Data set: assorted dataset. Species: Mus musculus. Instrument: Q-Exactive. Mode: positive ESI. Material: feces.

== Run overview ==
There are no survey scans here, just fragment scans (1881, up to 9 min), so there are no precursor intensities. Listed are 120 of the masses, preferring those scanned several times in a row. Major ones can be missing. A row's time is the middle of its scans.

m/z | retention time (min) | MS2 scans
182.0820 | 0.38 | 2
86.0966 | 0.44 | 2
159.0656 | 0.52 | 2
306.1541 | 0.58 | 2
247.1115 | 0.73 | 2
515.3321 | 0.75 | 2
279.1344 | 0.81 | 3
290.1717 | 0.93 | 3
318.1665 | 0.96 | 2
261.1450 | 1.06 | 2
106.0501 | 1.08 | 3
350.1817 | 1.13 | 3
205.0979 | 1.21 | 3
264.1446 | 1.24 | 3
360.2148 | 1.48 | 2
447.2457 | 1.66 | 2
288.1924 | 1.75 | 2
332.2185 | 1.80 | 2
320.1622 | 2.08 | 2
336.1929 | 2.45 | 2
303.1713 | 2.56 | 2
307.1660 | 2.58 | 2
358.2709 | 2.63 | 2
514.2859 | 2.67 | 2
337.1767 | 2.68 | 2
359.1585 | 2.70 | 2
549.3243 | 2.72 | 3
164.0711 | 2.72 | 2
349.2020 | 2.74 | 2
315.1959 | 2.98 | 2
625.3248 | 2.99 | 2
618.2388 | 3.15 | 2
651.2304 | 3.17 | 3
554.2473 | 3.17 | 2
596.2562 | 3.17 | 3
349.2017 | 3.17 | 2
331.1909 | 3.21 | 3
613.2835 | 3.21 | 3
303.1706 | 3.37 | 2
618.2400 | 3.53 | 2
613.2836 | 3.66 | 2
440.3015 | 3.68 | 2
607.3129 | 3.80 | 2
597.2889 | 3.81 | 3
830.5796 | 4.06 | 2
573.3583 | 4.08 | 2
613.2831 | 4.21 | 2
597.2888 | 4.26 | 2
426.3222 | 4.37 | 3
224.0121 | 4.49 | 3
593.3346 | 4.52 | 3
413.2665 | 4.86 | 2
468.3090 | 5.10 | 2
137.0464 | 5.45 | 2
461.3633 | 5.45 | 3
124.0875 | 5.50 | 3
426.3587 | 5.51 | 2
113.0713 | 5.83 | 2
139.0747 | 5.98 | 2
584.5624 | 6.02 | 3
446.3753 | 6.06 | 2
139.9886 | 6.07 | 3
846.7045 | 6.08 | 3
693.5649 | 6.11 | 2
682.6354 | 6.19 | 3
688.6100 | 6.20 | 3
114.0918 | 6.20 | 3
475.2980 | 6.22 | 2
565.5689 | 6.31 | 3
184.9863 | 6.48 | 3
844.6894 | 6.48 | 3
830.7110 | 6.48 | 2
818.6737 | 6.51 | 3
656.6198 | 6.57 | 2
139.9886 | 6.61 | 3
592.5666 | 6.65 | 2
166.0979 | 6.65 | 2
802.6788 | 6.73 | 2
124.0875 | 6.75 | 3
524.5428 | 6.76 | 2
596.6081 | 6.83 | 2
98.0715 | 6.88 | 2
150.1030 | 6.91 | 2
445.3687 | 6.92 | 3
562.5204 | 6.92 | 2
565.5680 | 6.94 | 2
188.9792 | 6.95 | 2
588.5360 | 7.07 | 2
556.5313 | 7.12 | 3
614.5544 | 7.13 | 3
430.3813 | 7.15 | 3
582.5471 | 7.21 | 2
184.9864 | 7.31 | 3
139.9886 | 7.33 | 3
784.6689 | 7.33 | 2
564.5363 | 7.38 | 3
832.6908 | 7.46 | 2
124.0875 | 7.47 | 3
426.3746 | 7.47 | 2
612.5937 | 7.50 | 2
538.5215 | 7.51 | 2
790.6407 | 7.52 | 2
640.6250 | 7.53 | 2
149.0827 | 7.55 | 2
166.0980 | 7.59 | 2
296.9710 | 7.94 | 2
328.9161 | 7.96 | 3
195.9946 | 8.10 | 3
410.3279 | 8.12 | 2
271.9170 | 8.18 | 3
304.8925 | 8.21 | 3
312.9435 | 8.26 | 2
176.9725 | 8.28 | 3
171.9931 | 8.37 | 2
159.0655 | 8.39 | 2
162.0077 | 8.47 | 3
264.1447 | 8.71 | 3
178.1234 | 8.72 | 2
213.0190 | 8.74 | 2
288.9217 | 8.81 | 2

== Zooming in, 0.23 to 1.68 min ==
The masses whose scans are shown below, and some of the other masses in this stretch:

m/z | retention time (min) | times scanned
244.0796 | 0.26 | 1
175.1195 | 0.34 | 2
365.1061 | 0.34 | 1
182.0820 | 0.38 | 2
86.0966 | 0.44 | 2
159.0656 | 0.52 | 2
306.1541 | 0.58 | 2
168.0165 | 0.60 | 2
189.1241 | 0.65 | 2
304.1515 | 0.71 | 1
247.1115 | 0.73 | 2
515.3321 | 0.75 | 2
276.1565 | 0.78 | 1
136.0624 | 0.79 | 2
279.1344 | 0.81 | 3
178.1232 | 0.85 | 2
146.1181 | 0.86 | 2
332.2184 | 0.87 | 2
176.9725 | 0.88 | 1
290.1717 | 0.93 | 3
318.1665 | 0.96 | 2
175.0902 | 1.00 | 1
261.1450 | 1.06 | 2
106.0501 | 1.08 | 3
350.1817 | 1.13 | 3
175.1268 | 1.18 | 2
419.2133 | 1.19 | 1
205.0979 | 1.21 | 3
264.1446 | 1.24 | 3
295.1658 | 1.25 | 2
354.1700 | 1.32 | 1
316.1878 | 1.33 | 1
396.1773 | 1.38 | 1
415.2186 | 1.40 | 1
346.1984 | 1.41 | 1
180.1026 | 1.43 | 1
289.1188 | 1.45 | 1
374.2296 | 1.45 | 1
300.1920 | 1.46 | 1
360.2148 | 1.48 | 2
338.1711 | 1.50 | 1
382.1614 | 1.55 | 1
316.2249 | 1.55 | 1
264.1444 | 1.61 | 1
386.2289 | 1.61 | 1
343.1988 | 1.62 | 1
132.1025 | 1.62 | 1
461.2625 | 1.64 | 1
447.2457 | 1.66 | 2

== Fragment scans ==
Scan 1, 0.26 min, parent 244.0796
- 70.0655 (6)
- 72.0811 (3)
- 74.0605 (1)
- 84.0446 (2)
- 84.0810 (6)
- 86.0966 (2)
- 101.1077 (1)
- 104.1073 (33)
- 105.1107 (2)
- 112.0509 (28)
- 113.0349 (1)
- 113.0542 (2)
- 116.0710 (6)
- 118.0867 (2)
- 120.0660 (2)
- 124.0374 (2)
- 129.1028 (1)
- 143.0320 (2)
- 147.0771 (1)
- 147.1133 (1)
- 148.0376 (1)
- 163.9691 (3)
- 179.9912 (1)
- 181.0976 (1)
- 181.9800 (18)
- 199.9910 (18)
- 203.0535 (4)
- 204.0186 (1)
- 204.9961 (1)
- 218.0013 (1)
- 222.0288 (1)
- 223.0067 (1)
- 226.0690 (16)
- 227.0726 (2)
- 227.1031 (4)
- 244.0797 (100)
Ion C8H15NNaO6+, likely [M+Na]+ of C8H15NO6; structure open. Likely class: Organooxygen compounds.
Possible structures for C8H15NO6 [M+Na]+ (probability): N-Acetyl-D-Mannosamine, CC(=O)NC(C=O)C(O)C(O)C(O)CO: 0.26; N-acetylglucosamine, CC(=O)NC1C(O)OC(CO)C(O)C1O: 0.22; not listed: 0.52
Peak assignments: m/z 70.0655 C4H8N+ (C4H7NaO6 lost); m/z 72.0811 C4H10N+ (C4H5NaO6 lost); m/z 84.0446 C4H6NO+ (C4H9NaO5 lost); m/z 84.0810 C5H10N+ (C3H5NaO6 lost); m/z 86.0966 C5H12N+ (C3H3NaO6 lost); m/z 104.1073 C5H14NO+ (C3HNaO5 lost); m/z 116.0710 C5H10NO2+ (C3H5NaO4 lost); m/z 118.0867 C5H12NO2+ (C3H3NaO4 lost); m/z 120.0660 C4H10NO3+ (C4H5NaO3 lost); m/z 124.0374 C4H7NNaO2+ (C4H8O4 lost); m/z 143.0320 C4H8NaO4+ (C4H7NO2 lost); m/z 203.0535 C6H12NaO6+ (C2H3N lost); m/z 226.0690 C8H13NNaO5+ (H2O lost); m/z 244.0797 C8H15NNaO6+ (precursor)

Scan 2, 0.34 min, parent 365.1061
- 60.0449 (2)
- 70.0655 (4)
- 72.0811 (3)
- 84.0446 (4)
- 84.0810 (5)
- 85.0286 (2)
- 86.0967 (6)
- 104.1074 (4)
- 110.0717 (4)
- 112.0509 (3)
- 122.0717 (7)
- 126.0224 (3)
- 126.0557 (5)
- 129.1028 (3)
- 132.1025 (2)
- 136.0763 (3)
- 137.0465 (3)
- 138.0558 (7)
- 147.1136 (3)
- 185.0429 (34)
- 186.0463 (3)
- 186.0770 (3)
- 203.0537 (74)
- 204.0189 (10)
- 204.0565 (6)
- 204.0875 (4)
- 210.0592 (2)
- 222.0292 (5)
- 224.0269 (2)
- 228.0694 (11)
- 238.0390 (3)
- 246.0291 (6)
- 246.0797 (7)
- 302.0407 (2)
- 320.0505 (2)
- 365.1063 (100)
Composition C12H22NaO11+; not identified further.
Peak assignments: m/z 185.0429 C6H10NaO5+ (C6H12O6 lost); m/z 203.0537 C6H12NaO6+ (C6H10O5 lost); m/z 365.1063 C12H22NaO11+ (precursor)

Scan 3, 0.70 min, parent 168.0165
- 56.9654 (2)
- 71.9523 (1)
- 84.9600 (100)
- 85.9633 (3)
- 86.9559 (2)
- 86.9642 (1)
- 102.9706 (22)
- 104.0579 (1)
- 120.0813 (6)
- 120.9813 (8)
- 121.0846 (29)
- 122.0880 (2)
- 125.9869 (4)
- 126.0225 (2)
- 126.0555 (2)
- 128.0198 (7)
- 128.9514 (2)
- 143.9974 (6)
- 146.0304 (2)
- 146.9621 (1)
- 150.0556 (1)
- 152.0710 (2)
Likely inorganic or metal-containing ion.

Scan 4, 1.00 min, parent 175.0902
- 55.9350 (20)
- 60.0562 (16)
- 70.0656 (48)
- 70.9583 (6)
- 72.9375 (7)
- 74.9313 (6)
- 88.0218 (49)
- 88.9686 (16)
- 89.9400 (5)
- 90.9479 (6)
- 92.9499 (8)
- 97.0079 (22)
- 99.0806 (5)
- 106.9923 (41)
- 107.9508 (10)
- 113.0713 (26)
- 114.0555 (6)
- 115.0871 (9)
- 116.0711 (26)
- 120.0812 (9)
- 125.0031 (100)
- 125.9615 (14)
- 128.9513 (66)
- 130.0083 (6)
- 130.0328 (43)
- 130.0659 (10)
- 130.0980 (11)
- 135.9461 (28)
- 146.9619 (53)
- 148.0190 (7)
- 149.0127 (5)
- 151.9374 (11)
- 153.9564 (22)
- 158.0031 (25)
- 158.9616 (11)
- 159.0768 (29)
Mass differences fit C2H7N to 130.0328. Fragments with one fitting formula: 115.0871 C5H11N2O+, 113.0713 C5H9N2O+, 70.0656 C4H8N+. No formula scored well. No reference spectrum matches.

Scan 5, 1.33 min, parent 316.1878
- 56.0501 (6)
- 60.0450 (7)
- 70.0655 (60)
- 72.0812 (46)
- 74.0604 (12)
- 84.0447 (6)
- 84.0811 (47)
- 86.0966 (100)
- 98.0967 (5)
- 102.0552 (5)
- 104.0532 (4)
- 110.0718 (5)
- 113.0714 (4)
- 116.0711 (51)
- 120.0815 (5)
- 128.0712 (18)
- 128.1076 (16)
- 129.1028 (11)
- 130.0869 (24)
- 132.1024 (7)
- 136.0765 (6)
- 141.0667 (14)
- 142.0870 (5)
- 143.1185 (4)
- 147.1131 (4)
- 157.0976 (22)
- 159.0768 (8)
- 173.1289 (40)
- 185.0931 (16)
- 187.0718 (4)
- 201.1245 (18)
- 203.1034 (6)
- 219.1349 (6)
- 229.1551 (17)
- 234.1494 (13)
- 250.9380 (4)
Tentatively Ser-Leu-Pro, CC(C)CC(NC(=O)C(N)CO)C(=O)N1CCCC1C(=O)O or a related isomer (C14H25N3O5, [M+H]+). Likely class: Carboxylic acids and derivatives.
Possible structures for C14H25N3O5 [M+H]+ (probability): Ser-Leu-Pro, CC(C)CC(NC(=O)C(N)CO)C(=O)N1CCCC1C(=O)O: 0.08; Ser-Ile-Pro, CCC(C)C(NC(=O)C(N)CO)C(=O)N1CCCC1C(=O)O: 0.04; not listed: 0.88
Peak assignments: m/z 56.0501 C3H6N+; m/z 60.0450 C2H6NO+; m/z 70.0655 C4H8N+; m/z 72.0812 C4H10N+; m/z 74.0604 C3H8NO+; m/z 84.0447 C4H6NO+; m/z 84.0811 C5H10N+; m/z 86.0966 C5H12N+; m/z 98.0967 C6H12N+; m/z 102.0552 C4H8NO2+; m/z 110.0718 C5H8N3+; m/z 113.0714 C5H9N2O+; m/z 116.0711 C5H10NO2+; m/z 120.0815 C8H10N+ (C6H16N2O5 lost); m/z 128.0712 C6H10NO2+ (C8H16N2O3 lost); m/z 128.1076 C7H14NO+ (C7H12N2O4 lost); m/z 129.1028 C6H13N2O+ (C8H13NO4 lost); m/z 130.0869 C6H12NO2+ (C8H14N2O3 lost); m/z 132.1024 C6H14NO2+ (C8H12N2O3 lost); m/z 136.0765 C8H10NO+ (C6H16N2O4 lost); m/z 141.0667 C6H9N2O2+ (C8H17NO3 lost); m/z 142.0870 C7H12NO2+ (C7H14N2O3 lost); m/z 143.1185 C7H15N2O+ (C7H11NO4 lost); m/z 147.1131 C6H15N2O2+ (C8H11NO3 lost); m/z 157.0976 C7H13N2O2+ (C7H13NO3 lost); m/z 159.0768 C6H11N2O3+ (C8H15NO2 lost); m/z 173.1289 C8H17N2O2+ (C6H9NO3 lost); m/z 185.0931 C8H13N2O3+ (C6H13NO2 lost); m/z 201.1245 C9H17N2O3+ (C5H9NO2 lost); m/z 203.1034 C8H15N2O4+ (C6H11NO lost); m/z 219.1349 C9H19N2O4+ (C5H7NO lost); m/z 229.1551 C11H21N2O3+ (C3H5NO2 lost)

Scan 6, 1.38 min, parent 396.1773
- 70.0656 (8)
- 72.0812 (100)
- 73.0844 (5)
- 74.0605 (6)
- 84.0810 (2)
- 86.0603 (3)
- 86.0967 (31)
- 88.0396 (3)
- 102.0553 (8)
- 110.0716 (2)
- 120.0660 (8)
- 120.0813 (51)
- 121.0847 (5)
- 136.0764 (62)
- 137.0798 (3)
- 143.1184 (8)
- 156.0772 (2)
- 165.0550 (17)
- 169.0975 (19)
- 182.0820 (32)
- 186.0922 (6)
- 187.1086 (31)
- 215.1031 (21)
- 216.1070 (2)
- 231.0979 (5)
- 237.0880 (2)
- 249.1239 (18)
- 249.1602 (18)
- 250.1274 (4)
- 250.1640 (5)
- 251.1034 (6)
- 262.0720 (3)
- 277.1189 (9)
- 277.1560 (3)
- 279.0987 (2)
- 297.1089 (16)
Ion C18H26N3O7+, likely [M+H]+ of C18H25N3O7; structure open. Likely class: Polypeptides.
Possible structures for C18H25N3O7 [M+H]+ (probability): Val-Asp-Tyr, CC(C)C(N)C(=O)NC(CC(=O)O)C(=O)NC(Cc1ccc(O)cc1)C(=O)O: 0.49; not listed: 0.51
Peak assignments: m/z 70.0656 C4H8N+; m/z 72.0812 C4H10N+; m/z 74.0605 C3H8NO+; m/z 86.0967 C5H12N+; m/z 102.0553 C4H8NO2+; m/z 120.0660 C4H10NO3+; m/z 120.0813 C8H10N+; m/z 136.0764 C8H10NO+; m/z 143.1184 C7H15N2O+; m/z 165.0550 C9H9O3+; m/z 169.0975 C8H13N2O2+; m/z 182.0820 C9H12NO3+; m/z 186.0922 C12H12NO+; m/z 187.1086 C8H15N2O3+; m/z 215.1031 C9H15N2O4+ (C9H11NO3 lost); m/z 231.0979 C9H15N2O5+ (C9H11NO2 lost); m/z 249.1239 C13H17N2O3+ (C5H9NO4 lost); m/z 249.1602 C14H21N2O2+ (C4H5NO5 lost); m/z 251.1034 C12H15N2O4+ (C6H11NO3 lost); m/z 277.1189 C14H17N2O4+ (C4H9NO3 lost); m/z 297.1089 C13H17N2O6+ (C5H9NO lost)

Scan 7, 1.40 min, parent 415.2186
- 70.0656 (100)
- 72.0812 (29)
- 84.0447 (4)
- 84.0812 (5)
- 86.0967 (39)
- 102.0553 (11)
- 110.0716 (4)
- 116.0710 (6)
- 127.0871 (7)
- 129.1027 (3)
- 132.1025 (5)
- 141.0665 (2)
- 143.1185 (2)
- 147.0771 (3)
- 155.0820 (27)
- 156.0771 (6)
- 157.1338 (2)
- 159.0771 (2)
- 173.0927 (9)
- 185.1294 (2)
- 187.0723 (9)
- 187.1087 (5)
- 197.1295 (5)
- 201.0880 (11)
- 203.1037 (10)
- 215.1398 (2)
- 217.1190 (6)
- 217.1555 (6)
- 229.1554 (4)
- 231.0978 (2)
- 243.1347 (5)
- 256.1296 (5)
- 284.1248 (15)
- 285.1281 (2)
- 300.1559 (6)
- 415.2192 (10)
Ion C18H31N4O7+, likely [M+H]+ of C18H30N4O7; structure open. Likely class: Polypeptides.
Possible structures for C18H30N4O7 [M+H]+ (probability): CCC(C)C(NC(=O)C(CCC(=O)O)NC(=O)CNC(=O)C1CCCN1)C(=O)O (in silico): 0.10; CC(C)CC(NC(=O)C(CCC(=O)O)NC(=O)CNC(=O)C1CCCN1)C(=O)O (in silico): 0.09; not listed: 0.81
Peak assignments: m/z 70.0656 C4H8N+; m/z 72.0812 C4H10N+; m/z 84.0447 C4H6NO+; m/z 84.0812 C5H10N+; m/z 86.0967 C5H12N+; m/z 102.0553 C4H8NO2+; m/z 110.0716 C5H8N3+; m/z 116.0710 C5H10NO2+; m/z 127.0871 C6H11N2O+; m/z 132.1025 C6H14NO2+; m/z 155.0820 C7H11N2O2+; m/z 156.0771 C6H10N3O2+; m/z 173.0927 C7H13N2O3+; m/z 187.0723 C7H11N2O4+; m/z 187.1087 C8H15N2O3+; m/z 197.1295 C10H17N2O2+; m/z 201.0880 C8H13N2O4+; m/z 203.1037 C8H15N2O4+; m/z 217.1190 C9H17N2O4+ (C9H14N2O3 lost); m/z 217.1555 C10H21N2O3+ (C8H10N2O4 lost); m/z 229.1554 C11H21N2O3+ (C7H10N2O4 lost); m/z 243.1347 C11H19N2O4+ (C7H12N2O3 lost); m/z 256.1296 C11H18N3O4+ (C7H13NO3 lost); m/z 284.1248 C12H18N3O5+ (C6H13NO2 lost); m/z 300.1559 C13H22N3O5+ (C5H9NO2 lost); m/z 415.2192 C18H31N4O7+ (precursor)

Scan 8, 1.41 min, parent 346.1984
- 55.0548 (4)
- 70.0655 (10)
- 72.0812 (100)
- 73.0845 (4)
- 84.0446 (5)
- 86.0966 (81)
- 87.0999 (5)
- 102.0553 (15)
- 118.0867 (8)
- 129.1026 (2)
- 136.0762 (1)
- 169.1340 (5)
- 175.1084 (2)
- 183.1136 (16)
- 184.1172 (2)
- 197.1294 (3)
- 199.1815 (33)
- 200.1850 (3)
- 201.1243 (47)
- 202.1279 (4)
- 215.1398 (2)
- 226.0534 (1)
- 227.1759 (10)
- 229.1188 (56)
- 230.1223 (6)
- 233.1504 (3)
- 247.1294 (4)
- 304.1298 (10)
Ion C15H28N3O6+, likely [M+H]+ of C15H27N3O6; structure open.
Peak assignments: m/z 70.0655 C4H8N+; m/z 72.0812 C4H10N+; m/z 84.0446 C4H6NO+; m/z 86.0966 C5H12N+; m/z 102.0553 C4H8NO2+; m/z 118.0867 C5H12NO2+; m/z 169.1340 C9H17N2O+ (C6H11NO5 lost); m/z 183.1136 C9H15N2O2+ (C6H13NO4 lost); m/z 199.1815 C11H23N2O+ (C4H5NO5 lost); m/z 201.1243 C9H17N2O3+ (C6H11NO3 lost); m/z 227.1759 C12H23N2O2+ (C3H5NO4 lost); m/z 229.1188 C10H17N2O4+ (C5H11NO2 lost)

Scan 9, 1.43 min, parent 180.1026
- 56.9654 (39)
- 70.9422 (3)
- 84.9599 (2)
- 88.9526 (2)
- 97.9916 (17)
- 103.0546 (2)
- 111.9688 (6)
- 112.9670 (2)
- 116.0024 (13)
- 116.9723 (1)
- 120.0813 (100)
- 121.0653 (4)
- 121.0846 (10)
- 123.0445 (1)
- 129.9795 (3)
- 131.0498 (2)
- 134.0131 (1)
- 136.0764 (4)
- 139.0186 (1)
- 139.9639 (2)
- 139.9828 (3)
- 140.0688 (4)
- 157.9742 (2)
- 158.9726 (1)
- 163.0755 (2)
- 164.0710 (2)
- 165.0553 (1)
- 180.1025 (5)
[M+H]+ of C10H13NO2: Methyl l-phenylalaninate, COC(=O)C(N)Cc1ccccc1. Likely class: Carboxylic acids and derivatives.
Possible structures for C10H13NO2 [M+H]+ (probability): Methyl l-phenylalaninate, COC(=O)C(N)Cc1ccccc1: 0.93; not listed: 0.07
Peak assignments: m/z 120.0813 C8H10N+ phenylalanine immonium; m/z 121.0653 C8H9O+ (C2H5NO lost); m/z 136.0764 C8H10NO+ (C2H4O lost); m/z 180.1025 C10H14NO2+ (precursor)

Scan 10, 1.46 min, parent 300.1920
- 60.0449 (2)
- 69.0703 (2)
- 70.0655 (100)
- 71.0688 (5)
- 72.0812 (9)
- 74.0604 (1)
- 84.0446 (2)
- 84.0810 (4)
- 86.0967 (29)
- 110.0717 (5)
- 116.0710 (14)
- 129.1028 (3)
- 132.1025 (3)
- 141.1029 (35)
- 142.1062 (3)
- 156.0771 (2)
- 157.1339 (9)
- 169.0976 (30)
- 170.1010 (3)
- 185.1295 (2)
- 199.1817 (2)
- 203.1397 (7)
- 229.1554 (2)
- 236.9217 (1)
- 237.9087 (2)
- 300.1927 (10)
Ion C14H26N3O4+, likely [M+H]+ of C14H25N3O4; structure open. Likely class: Carboxylic acids and derivatives.
Possible structures for C14H25N3O4 [M+H]+ (probability): Ala-Ile-Pro, CCC(C)C(NC(=O)C(C)N)C(=O)N1CCCC1C(=O)O: 0.20; Ala-Leu-Pro, CC(C)CC(NC(=O)C(C)N)C(=O)N1CCCC1C(=O)O: 0.07; not listed: 0.73
Peak assignments: m/z 70.0655 C4H8N+; m/z 72.0812 C4H10N+; m/z 86.0967 C5H12N+; m/z 110.0717 C5H8N3+ (C9H18O4 lost); m/z 116.0710 C5H10NO2+ (C9H16N2O2 lost); m/z 141.1029 C7H13N2O+ (C7H13NO3 lost); m/z 157.1339 C8H17N2O+ (C6H9NO3 lost); m/z 169.0976 C8H13N2O2+ (C6H13NO2 lost); m/z 203.1397 C9H19N2O3+ (C5H7NO lost); m/z 300.1927 C14H26N3O4+ (precursor)

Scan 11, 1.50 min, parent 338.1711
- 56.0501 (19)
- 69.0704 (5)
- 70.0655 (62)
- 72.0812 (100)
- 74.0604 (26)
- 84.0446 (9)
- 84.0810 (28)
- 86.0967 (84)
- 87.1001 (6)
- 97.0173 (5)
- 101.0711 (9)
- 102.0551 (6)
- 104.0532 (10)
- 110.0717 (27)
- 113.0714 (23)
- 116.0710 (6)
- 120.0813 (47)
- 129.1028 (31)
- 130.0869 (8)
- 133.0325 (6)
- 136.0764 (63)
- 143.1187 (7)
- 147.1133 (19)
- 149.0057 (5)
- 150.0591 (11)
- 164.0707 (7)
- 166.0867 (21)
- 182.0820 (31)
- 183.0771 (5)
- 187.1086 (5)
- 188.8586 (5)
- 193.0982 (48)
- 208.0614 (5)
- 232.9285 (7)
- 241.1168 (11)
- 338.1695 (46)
Ion C16H24N3O5+, likely [M+H]+ of C16H23N3O5; structure open.
Peak assignments: m/z 56.0501 C3H6N+; m/z 69.0704 C5H9+; m/z 70.0655 C4H8N+; m/z 72.0812 C4H10N+; m/z 74.0604 C3H8NO+; m/z 84.0446 C4H6NO+; m/z 84.0810 C5H10N+; m/z 86.0967 C5H12N+; m/z 101.0711 C4H9N2O+; m/z 102.0551 C4H8NO2+; m/z 110.0717 C5H8N3+; m/z 113.0714 C5H9N2O+; m/z 116.0710 C5H10NO2+; m/z 120.0813 C8H10N+; m/z 129.1028 C6H13N2O+; m/z 130.0869 C6H12NO2+; m/z 136.0764 C8H10NO+; m/z 143.1187 C7H15N2O+ (C9H9NO4 lost); m/z 147.1133 C6H15N2O2+ (C10H9NO3 lost); m/z 164.0707 C9H10NO2+ (C7H14N2O3 lost); m/z 166.0867 C9H12NO2+ (C7H12N2O3 lost); m/z 182.0820 C9H12NO3+ (C7H12N2O2 lost); m/z 183.0771 C8H11N2O3+ (C8H13NO2 lost); m/z 187.1086 C8H15N2O3+ (C8H9NO2 lost); m/z 193.0982 C10H13N2O2+ (C6H11NO3 lost); m/z 208.0614 C10H10NO4+ (C6H14N2O lost); m/z 338.1695 C16H24N3O5+ (precursor)

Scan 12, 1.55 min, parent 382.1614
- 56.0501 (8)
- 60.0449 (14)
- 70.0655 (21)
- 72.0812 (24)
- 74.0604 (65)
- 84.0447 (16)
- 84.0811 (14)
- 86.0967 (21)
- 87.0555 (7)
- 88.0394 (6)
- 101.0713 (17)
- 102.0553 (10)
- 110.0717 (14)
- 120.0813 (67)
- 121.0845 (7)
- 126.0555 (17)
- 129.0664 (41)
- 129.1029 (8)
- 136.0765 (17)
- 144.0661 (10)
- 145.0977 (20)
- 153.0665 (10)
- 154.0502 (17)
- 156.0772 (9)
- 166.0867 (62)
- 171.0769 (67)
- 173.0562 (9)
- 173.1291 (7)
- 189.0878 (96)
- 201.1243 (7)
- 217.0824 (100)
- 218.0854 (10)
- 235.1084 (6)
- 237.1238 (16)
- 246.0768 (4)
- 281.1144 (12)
Ion C17H24N3O7+, likely [M+H]+ of C17H23N3O7; structure open.
Possible structures for C17H23N3O7 [M+H]+ (probability): Asp-Thr-Phe, CC(O)C(NC(=O)C(N)CC(=O)O)C(=O)NC(Cc1ccccc1)C(=O)O: 0.09; Ser-Glu-Phe, NC(CO)C(=O)NC(CCC(=O)O)C(=O)NC(Cc1ccccc1)C(=O)O: 0.07; Glu-Ser-Phe, NC(CCC(=O)O)C(=O)NC(CO)C(=O)NC(Cc1ccccc1)C(=O)O: 0.04; not listed: 0.80
Peak assignments: m/z 56.0501 C3H6N+; m/z 60.0449 C2H6NO+; m/z 70.0655 C4H8N+; m/z 72.0812 C4H10N+; m/z 74.0604 C3H8NO+; m/z 84.0447 C4H6NO+; m/z 84.0811 C5H10N+; m/z 86.0967 C5H12N+; m/z 87.0555 C3H7N2O+; m/z 88.0394 C3H6NO2+; m/z 101.0713 C4H9N2O+; m/z 102.0553 C4H8NO2+; m/z 110.0717 C5H8N3+; m/z 120.0813 C8H10N+; m/z 126.0555 C6H8NO2+; m/z 129.0664 C5H9N2O2+; m/z 129.1029 C6H13N2O+; m/z 136.0765 C8H10NO+; m/z 144.0661 C6H10NO3+; m/z 145.0977 C6H13N2O2+; m/z 153.0665 C7H9N2O2+; m/z 154.0502 C7H8NO3+; m/z 156.0772 C6H10N3O2+; m/z 166.0867 C9H12NO2+; m/z 171.0769 C7H11N2O3+; m/z 173.0562 C6H9N2O4+; m/z 173.1291 C8H17N2O2+; m/z 189.0878 C7H13N2O4+ (C10H11NO3 lost); m/z 201.1243 C9H17N2O3+ (C8H7NO4 lost); m/z 217.0824 C8H13N2O5+ (C9H11NO2 lost); m/z 235.1084 C12H15N2O3+ (C5H9NO4 lost); m/z 237.1238 C12H17N2O3+ (C5H7NO4 lost); m/z 281.1144 C13H17N2O5+ (C4H7NO2 lost)

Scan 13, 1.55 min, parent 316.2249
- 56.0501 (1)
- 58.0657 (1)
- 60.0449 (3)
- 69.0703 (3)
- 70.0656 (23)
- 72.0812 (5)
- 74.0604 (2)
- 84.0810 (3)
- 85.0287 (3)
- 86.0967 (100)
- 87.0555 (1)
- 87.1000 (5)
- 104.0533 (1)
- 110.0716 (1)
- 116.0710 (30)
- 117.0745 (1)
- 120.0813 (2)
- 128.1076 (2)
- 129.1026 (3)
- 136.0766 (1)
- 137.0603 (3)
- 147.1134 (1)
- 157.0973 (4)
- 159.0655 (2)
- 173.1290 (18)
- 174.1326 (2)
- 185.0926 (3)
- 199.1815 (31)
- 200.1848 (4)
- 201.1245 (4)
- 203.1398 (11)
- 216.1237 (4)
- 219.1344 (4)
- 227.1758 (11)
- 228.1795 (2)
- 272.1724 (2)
Ion C15H30N3O4+, likely [M+H]+ of C15H29N3O4; structure open.
Peak assignments: m/z 70.0656 C4H8N+; m/z 72.0812 C4H10N+; m/z 86.0967 C5H12N+; m/z 116.0710 C5H10NO2+; m/z 173.1290 C8H17N2O2+ (C7H13NO2 lost); m/z 199.1815 C11H23N2O+ (C4H7NO3 lost); m/z 201.1245 C9H17N2O3+ (C6H13NO lost); m/z 203.1398 C9H19N2O3+ (C6H11NO lost); m/z 216.1237 C10H18NO4+ (C5H12N2 lost); m/z 227.1758 C12H23N2O2+ (C3H7NO2 lost)

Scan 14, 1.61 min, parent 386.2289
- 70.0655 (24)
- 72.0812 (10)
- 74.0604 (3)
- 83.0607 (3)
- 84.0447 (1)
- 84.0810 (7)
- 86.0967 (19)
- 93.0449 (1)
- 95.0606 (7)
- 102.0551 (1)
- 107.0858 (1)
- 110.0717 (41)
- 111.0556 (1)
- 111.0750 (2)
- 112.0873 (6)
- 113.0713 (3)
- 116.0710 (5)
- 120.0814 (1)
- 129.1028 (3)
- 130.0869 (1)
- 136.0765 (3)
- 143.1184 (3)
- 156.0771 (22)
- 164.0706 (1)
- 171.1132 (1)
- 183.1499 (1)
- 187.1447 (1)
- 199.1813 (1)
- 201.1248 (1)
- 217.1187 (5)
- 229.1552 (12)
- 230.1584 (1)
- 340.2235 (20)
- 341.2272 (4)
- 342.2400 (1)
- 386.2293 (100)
Tentative composition C18H32N3O6+.
Peak assignments: m/z 70.0655 C4H8N+; m/z 72.0812 C4H10N+; m/z 74.0604 C3H8NO+; m/z 83.0607 C4H7N2+; m/z 84.0810 C5H10N+; m/z 86.0967 C5H12N+; m/z 95.0606 C5H7N2+; m/z 110.0717 C5H8N3+; m/z 112.0873 C5H10N3+; m/z 113.0713 C5H9N2O+; m/z 116.0710 C5H10NO2+; m/z 129.1028 C6H13N2O+; m/z 136.0765 C8H10NO+; m/z 143.1184 C7H15N2O+; m/z 156.0771 C6H10N3O2+; m/z 217.1187 C9H17N2O4+ (C9H15NO2 lost); m/z 229.1552 C11H21N2O3+ (C7H11NO3 lost); m/z 340.2235 C17H30N3O4+ (CH2O2 lost); m/z 386.2293 C18H32N3O6+ (precursor)

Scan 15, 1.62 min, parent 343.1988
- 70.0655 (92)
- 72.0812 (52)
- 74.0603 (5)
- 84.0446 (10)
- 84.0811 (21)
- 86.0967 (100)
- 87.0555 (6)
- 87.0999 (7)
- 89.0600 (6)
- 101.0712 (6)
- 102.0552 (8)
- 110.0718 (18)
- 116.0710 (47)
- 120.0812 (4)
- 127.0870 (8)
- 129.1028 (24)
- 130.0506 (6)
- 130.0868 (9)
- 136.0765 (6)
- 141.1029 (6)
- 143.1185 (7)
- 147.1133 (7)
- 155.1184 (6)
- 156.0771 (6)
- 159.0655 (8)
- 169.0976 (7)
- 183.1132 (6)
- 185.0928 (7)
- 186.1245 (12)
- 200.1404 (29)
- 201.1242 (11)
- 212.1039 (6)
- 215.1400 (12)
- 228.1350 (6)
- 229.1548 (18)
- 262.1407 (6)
Ion C15H27N4O5+, likely [M+H]+ of C15H26N4O5; structure open.
Peak assignments: m/z 70.0655 C4H8N+; m/z 72.0812 C4H10N+; m/z 74.0603 C3H8NO+; m/z 84.0446 C4H6NO+; m/z 84.0811 C5H10N+; m/z 86.0967 C5H12N+; m/z 87.0555 C3H7N2O+; m/z 89.0600 C4H9O2+; m/z 101.0712 C4H9N2O+; m/z 102.0552 C4H8NO2+; m/z 110.0718 C5H8N3+; m/z 116.0710 C5H10NO2+; m/z 127.0870 C6H11N2O+; m/z 129.1028 C6H13N2O+; m/z 130.0506 C5H8NO3+; m/z 130.0868 C6H12NO2+; m/z 136.0765 C8H10NO+; m/z 141.1029 C7H13N2O+; m/z 143.1185 C7H15N2O+; m/z 147.1133 C6H15N2O2+ (C9H12N2O3 lost); m/z 155.1184 C8H15N2O+ (C7H12N2O4 lost); m/z 156.0771 C6H10N3O2+ (C9H17NO3 lost); m/z 159.0655 C7H11O4+ (C8H16N4O lost); m/z 169.0976 C8H13N2O2+ (C7H14N2O3 lost); m/z 183.1132 C9H15N2O2+ (C6H12N2O3 lost); m/z 185.0928 C8H13N2O3+ (C7H14N2O2 lost); m/z 186.1245 C8H16N3O2+ (C7H11NO3 lost); m/z 200.1404 C9H18N3O2+ (C6H9NO3 lost); m/z 201.1242 C9H17N2O3+ (C6H10N2O2 lost); m/z 212.1039 C9H14N3O3+ (C6H13NO2 lost); m/z 215.1400 C10H19N2O3+ (C5H8N2O2 lost); m/z 228.1350 C10H18N3O3+ (C5H9NO2 lost); m/z 229.1548 C11H21N2O3+ (C4H6N2O2 lost); m/z 262.1407 C10H20N3O5+ (C5H7N lost)

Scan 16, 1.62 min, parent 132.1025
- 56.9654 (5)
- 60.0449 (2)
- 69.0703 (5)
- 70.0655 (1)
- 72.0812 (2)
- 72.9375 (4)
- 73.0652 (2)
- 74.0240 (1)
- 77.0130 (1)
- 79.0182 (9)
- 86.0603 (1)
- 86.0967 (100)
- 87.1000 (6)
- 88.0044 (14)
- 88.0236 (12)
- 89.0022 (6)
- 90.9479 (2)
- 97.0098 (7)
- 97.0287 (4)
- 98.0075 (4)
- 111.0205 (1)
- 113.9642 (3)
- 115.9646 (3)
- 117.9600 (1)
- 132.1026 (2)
Ion C6H14NO2+, likely [M+H]+ of C6H13NO2; structure open. Likely class: Carboxylic acids and derivatives.
Possible structures for C6H13NO2 [M+H]+ (probability): Leucine, CC(C)CC(N)C(=O)O: 0.21; Isoleucine, CCC(C)C(N)C(=O)O: 0.09; not listed: 0.70
Peak assignments: m/z 69.0703 C5H9+ (CH5NO2 lost); m/z 86.0967 C5H12N+ (CH2O2 lost); m/z 132.1026 C6H14NO2+ (precursor)

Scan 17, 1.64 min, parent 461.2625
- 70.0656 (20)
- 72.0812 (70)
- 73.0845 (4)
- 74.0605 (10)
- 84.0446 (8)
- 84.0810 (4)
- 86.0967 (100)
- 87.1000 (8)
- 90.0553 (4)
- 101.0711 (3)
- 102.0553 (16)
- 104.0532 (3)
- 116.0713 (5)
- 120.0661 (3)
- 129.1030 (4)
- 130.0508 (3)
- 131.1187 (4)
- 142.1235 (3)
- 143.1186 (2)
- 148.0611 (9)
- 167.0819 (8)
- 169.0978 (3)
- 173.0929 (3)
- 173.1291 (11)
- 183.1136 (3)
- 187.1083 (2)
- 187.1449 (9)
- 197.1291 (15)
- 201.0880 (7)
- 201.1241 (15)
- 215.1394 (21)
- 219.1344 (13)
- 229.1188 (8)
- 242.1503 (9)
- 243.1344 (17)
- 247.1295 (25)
Composition C20H37N4O8+; not identified further.
Peak assignments: m/z 70.0656 C4H8N+; m/z 72.0812 C4H10N+; m/z 74.0605 C3H8NO+; m/z 84.0446 C4H6NO+; m/z 86.0967 C5H12N+; m/z 102.0553 C4H8NO2+; m/z 116.0713 C5H10NO2+; m/z 148.0611 C5H10NO4+; m/z 167.0819 C8H11N2O2+; m/z 173.1291 C8H17N2O2+; m/z 187.1449 C9H19N2O2+; m/z 197.1291 C10H17N2O2+; m/z 201.0880 C8H13N2O4+; m/z 201.1241 C9H17N2O3+; m/z 215.1394 C10H19N2O3+; m/z 219.1344 C9H19N2O4+; m/z 229.1188 C10H17N2O4+; m/z 242.1503 C11H20N3O3+; m/z 243.1344 C11H19N2O4+; m/z 247.1295 C10H19N2O5+

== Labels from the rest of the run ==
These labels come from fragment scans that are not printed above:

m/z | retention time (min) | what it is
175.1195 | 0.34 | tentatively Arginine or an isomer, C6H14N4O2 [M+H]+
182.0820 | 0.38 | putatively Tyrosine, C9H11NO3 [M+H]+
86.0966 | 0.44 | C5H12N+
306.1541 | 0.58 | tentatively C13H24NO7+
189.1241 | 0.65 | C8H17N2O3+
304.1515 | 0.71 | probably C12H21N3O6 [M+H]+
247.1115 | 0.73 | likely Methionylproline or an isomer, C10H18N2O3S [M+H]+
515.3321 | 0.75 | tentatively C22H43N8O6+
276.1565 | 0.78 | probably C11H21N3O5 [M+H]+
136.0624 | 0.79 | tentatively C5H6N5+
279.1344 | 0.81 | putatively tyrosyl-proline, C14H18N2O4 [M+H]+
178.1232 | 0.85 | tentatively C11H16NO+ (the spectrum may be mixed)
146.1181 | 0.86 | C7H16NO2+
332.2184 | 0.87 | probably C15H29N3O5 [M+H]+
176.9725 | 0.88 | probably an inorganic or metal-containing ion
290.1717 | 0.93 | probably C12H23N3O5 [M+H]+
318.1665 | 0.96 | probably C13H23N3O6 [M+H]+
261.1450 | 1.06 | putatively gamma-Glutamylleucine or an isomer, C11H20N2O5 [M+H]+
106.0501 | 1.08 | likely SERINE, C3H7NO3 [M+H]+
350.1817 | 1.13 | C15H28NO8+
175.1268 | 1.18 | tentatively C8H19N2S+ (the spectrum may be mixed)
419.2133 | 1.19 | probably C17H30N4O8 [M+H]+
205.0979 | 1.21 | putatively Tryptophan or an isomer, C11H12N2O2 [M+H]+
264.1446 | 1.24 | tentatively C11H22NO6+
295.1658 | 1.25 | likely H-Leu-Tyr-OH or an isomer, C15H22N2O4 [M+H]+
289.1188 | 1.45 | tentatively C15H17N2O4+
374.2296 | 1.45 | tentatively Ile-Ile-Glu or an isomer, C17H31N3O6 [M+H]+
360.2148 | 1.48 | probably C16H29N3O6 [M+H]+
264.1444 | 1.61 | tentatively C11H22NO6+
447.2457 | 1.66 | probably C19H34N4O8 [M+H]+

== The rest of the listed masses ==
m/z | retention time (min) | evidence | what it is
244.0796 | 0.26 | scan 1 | probably C8H15NO6 [M+Na]+
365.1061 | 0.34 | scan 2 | C12H22NaO11+
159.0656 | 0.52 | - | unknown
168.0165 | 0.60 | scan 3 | probably an inorganic or metal-containing ion
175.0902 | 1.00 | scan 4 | unknown
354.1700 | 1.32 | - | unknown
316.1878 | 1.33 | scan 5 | tentatively Ser-Leu-Pro or an isomer, C14H25N3O5 [M+H]+
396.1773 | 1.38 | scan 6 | probably C18H25N3O7 [M+H]+
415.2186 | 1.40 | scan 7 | probably C18H30N4O7 [M+H]+
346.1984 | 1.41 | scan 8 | probably C15H27N3O6 [M+H]+
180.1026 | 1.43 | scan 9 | Methyl l-phenylalaninate, C10H13NO2 [M+H]+
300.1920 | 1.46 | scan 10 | probably C14H25N3O4 [M+H]+
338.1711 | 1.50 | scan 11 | probably C16H23N3O5 [M+H]+
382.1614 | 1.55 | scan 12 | probably C17H23N3O7 [M+H]+
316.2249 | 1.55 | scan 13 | probably C15H29N3O4 [M+H]+
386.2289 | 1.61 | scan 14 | tentatively C18H32N3O6+
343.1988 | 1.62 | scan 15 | probably C15H26N4O5 [M+H]+
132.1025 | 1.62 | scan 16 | probably C6H13NO2 [M+H]+
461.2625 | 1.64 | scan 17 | C20H37N4O8+